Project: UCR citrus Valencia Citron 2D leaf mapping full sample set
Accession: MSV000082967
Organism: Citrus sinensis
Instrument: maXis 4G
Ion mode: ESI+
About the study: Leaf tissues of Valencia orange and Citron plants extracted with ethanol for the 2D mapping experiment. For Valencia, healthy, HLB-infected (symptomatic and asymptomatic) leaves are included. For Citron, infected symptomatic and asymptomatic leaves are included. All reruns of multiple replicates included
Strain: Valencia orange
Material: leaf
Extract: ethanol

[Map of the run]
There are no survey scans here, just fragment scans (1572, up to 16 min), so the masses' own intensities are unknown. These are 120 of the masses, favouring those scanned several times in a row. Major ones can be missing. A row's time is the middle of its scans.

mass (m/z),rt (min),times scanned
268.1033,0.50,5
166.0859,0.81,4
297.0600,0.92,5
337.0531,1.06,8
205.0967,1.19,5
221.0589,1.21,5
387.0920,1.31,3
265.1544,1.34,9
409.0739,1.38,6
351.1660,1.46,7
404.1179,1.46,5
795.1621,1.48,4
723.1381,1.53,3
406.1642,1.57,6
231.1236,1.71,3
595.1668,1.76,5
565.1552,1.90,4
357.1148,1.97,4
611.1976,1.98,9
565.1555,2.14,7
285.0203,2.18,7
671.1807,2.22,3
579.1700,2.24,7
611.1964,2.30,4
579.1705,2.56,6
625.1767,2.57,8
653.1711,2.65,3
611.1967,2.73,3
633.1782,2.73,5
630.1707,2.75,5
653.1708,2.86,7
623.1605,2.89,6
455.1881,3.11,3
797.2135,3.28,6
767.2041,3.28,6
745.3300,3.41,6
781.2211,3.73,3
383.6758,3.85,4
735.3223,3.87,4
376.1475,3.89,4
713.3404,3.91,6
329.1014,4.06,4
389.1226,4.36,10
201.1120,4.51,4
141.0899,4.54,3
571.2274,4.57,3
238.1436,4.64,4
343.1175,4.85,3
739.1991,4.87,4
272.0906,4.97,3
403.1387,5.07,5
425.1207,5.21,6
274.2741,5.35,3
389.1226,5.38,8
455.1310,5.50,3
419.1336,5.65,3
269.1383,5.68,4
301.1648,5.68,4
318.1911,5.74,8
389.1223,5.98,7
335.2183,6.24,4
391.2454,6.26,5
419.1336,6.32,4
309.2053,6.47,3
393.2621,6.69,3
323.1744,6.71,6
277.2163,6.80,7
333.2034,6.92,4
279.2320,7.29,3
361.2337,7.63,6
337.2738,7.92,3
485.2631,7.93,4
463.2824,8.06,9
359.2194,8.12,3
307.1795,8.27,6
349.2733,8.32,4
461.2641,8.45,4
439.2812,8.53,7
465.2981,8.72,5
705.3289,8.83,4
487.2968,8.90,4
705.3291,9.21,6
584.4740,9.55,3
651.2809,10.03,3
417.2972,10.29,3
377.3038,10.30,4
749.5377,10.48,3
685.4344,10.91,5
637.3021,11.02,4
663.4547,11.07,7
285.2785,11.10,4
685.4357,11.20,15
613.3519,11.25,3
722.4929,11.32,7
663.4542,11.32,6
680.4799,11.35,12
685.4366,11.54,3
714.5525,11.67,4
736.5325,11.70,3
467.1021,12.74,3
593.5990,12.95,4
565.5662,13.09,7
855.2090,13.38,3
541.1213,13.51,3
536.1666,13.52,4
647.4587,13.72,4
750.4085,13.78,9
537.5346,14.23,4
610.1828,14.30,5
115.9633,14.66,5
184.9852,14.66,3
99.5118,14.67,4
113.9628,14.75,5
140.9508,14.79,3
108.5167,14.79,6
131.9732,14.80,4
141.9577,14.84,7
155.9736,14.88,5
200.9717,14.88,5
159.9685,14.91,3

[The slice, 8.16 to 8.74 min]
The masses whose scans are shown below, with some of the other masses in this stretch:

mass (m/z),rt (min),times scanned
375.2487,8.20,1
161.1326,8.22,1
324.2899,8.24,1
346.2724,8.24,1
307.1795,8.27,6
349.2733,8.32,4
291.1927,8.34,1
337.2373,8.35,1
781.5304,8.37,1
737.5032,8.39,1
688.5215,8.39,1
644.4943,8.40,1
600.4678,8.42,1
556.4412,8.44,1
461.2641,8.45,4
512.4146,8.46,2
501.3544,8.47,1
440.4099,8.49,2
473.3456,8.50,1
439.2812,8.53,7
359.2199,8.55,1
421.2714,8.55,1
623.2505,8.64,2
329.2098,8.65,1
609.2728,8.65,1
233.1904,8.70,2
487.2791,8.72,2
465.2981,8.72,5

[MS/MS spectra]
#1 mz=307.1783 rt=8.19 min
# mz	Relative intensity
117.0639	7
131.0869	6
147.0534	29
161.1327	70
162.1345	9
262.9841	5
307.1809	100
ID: Composition C20H23N2O+; not identified further. A better scan would help confirm this.
Fragment ions:
  161.1327 C12H17+
  307.1809 precursor

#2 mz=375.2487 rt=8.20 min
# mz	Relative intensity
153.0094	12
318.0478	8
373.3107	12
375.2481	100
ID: Composition C21H36NaO4+; not identified further. Another ion of the same compound would help confirm this.

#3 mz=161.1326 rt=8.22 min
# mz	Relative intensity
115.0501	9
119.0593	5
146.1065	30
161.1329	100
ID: Ion formula probably C12H17+.

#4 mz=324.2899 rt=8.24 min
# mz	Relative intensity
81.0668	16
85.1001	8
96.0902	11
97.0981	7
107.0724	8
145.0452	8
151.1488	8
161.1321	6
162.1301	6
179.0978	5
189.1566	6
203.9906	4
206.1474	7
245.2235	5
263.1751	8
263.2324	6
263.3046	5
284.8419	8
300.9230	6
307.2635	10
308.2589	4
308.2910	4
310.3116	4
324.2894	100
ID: Ion formula probably C20H38NO2+.

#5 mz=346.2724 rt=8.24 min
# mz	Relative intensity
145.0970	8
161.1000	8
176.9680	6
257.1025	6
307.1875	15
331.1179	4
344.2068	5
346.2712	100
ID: Ion formula probably C20H37NNaO2+. Another ion of the same compound would help confirm this.

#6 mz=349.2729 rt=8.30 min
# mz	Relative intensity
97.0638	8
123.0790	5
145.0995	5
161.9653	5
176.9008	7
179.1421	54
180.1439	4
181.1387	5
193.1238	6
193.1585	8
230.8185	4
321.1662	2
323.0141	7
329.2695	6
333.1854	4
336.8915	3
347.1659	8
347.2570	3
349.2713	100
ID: Ion formula probably C22H37O3+.
Ranked candidates for C22H36O3 [M+H]+:
  12,15-Epoxy-13,14-dimethyleicosa-10,12,14-trienoic acid, CCCCCc1oc(C=CCCCCCCCCC(=O)O)c(C)c1C 13%
  CCCC=Cc1oc(CCCCCCCCCCC(=O)O)c(C)c1C 4%
  CCCC(C)(C)C1=CC(=O)C2(C)C(C(C)CCC(=O)O)CCC2C1C 4%
  not listed 79%
Fragment ions:
  97.0638 C6H9O+
  123.0790 C8H11O+
  145.0995 C11H13+
  179.1421 C12H19O+
  193.1585 C13H21O+
  349.2713 precursor

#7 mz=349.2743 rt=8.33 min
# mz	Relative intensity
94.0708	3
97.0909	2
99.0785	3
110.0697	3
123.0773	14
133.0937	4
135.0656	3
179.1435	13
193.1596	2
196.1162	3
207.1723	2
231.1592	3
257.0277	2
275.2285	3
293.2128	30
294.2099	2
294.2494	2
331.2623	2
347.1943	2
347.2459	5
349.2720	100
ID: Ion formula probably C22H37O3+.

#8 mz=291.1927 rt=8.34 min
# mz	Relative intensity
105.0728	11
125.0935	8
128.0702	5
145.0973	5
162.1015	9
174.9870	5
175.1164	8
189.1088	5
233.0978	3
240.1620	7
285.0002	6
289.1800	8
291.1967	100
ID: Ion formula probably C18H27O3+. Possibly formed in the source.

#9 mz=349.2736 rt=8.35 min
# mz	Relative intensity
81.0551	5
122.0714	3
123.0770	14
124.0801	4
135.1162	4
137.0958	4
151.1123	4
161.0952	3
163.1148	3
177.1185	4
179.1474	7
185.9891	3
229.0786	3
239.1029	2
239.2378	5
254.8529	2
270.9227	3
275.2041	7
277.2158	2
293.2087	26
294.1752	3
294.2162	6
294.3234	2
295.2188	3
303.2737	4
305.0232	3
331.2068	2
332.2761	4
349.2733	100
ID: Ion formula probably C22H37O3+.

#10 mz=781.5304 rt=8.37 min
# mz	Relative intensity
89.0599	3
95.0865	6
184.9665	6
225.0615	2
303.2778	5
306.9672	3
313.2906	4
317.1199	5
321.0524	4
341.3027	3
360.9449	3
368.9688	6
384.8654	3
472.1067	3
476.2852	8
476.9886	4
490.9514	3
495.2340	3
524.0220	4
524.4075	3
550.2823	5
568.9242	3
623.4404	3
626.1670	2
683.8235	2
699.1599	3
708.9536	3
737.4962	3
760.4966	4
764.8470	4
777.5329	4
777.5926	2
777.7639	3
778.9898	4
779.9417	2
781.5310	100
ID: Small ions: 95.0865 C7H11+, 89.0599 C4H9O2+. Commonly read as 89.0599 (polyethylene glycol unit), though other structures fit.

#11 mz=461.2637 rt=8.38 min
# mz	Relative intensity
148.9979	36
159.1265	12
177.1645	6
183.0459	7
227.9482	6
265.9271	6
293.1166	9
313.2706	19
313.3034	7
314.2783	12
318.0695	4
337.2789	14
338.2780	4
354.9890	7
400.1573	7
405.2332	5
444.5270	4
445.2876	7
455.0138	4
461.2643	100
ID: [M+Na]+ of C21H43O7P; a weak lead is CCCCCCCCCCCCCCCC(=O)OCC(O)COP(=O)(O)OCC or something close to it. Another ion of the same compound would help confirm this.
Fragment ions:
  148.9979 C2H7NaO4P+
  177.1645 C13H21+
  313.2706 C19H37O3+
  405.2332 C18H39NaO6P+ (C3H4O lost)
  461.2643 precursor

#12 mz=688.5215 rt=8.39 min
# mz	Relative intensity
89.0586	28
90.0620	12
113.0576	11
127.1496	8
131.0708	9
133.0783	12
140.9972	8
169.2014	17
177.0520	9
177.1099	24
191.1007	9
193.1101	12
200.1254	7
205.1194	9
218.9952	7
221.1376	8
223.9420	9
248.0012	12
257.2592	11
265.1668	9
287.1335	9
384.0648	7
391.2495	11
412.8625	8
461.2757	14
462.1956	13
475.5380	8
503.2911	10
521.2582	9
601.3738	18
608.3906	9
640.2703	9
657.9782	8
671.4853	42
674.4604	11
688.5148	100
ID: Ion formula probably C34H74NO12+. This spectrum alone may not be enough to confirm it.

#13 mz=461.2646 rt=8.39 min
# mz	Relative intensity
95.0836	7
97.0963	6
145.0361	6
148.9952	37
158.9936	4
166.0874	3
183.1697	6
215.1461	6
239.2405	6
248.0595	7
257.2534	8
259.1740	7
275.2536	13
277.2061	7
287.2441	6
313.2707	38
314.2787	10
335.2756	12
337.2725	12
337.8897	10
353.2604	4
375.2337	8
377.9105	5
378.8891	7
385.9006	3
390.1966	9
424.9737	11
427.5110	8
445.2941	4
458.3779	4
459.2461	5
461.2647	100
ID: Composition C21H43NaO7P+; not identified further. Another ion of the same compound would help confirm this.

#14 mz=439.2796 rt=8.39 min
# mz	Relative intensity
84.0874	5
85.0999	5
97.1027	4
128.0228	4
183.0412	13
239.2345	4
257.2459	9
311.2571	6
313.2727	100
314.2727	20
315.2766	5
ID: Appears at about the same time as scan 11, and together they fit one molecule, C21H43O7P, as [M+Na]+ there and [M+H]+ here. So this ion is probably C21H44O7P+.
Ranked candidates for C21H43O7P [M+H]+:
  CCCCCCCCCCCCCCCC(=O)OCC(O)COP(=O)(O)OCC 38%
  CCCCCCCCCCCCCCCC(=O)OCC(O)COP(=O)(OC)OC 20%
  not listed 42%
Fragment ions:
  85.0999 C6H13+
  183.0412 C5H12O5P+
  239.2345 C16H31O+
  257.2459 C16H33O2+
  311.2571 C19H35O3+
  313.2727 C19H37O3+

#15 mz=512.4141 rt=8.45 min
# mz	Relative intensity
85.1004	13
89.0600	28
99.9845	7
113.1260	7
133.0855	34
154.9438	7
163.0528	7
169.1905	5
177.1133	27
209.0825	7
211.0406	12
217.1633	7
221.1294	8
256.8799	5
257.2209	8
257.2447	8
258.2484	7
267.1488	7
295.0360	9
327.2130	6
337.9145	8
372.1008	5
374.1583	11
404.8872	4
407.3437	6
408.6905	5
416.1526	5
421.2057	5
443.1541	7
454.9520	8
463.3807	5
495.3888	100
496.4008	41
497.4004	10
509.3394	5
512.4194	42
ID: Composition C26H58NO8+; not identified further. Class: Organooxygen compounds. A better scan would help confirm this.
Fragment ions:
  85.1004 C6H13+
  89.0600 C4H9O2+
  133.0855 C6H13O3+
  257.2447 C16H33O2+
  495.3888 C26H55O8+ (NH3 lost)
  512.4194 precursor

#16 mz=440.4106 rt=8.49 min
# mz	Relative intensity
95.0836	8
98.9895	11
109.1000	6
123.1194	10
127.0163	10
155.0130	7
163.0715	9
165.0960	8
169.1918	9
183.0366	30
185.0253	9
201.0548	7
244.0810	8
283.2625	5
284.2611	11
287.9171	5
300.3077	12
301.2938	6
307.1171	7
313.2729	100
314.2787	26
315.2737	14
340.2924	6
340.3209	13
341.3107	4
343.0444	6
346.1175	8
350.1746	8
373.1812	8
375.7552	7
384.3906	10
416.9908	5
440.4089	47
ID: Ion formula probably C27H54NO3+.
Fragment ions:
  109.1000 C8H13+
  283.2625 C18H35O2+
  313.2729 C19H37O3+
  340.3209 C21H42NO2+
  440.4089 precursor

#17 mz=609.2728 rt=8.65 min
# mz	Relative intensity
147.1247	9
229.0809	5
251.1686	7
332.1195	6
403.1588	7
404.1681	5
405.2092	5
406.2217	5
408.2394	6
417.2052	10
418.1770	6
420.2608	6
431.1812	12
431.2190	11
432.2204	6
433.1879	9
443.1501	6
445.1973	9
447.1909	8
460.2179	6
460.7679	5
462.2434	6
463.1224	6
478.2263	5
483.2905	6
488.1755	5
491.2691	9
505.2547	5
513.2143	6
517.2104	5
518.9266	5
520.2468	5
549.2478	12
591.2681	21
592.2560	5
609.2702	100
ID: Mass differences fit C2H4O2 to 549.2478. Small ions: 147.1247 C5H15N4O+.

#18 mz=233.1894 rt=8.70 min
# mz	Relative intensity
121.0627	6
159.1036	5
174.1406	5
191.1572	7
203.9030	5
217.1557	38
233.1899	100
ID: Ion formula probably C16H25O+. A better scan would help confirm this.

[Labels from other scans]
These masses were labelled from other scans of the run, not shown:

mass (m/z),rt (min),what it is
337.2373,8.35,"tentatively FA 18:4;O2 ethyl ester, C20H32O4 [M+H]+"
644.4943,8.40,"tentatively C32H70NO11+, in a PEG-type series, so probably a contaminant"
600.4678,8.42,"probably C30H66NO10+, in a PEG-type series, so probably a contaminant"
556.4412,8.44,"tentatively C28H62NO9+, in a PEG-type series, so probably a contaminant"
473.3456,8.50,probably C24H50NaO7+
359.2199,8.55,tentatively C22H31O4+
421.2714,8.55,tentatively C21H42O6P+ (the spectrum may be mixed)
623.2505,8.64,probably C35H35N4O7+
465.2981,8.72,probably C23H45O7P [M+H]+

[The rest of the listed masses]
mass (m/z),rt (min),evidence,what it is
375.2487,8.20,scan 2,probably C21H36NaO4+
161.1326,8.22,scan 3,tentatively C12H17+
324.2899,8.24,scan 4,tentatively C20H38NO2+
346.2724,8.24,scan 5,tentatively C20H37NNaO2+
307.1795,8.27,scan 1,probably C20H23N2O+
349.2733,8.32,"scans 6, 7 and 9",tentatively C22H37O3+
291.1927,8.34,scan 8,tentatively C18H27O3+
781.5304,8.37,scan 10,not assigned
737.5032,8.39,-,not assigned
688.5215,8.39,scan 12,"tentatively C34H74NO12+, in a PEG-type series, so probably a contaminant"
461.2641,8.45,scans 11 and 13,"tentatively CCCCCCCCCCCCCCCC(=O)OCC(O)COP(=O)(O)OCC or an isomer, C21H43O7P [M+Na]+"
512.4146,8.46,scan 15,"probably C26H58NO8+, in a PEG-type series, so probably a contaminant"
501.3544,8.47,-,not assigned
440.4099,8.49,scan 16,tentatively C27H54NO3+
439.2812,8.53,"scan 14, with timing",probably [M+H]+ of the molecule that gives 461.2641 (tentatively CCCCCCCCCCCCCCCC(=O)OCC(O)COP(=O)(O)OCC or an isomer)
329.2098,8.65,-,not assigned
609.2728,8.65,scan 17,not assigned
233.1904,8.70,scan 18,tentatively C16H25O+
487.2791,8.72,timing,probably [M+Na]+ of the molecule that gives 465.2981 (C23H45O7P)

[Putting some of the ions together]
- At 8.45 min, 2 masses probably come from one molecule, tentatively CCCCCCCCCCCCCCCC(=O)OCC(O)COP(=O)(O)OCC or an isomer (C21H43O7P): 461.2641 [M+Na]+ and 439.2812 [M+H]+.
- At 8.72 min, 2 masses probably come from one molecule, C23H45O7P: 465.2981 [M+H]+ and 487.2791 [M+Na]+.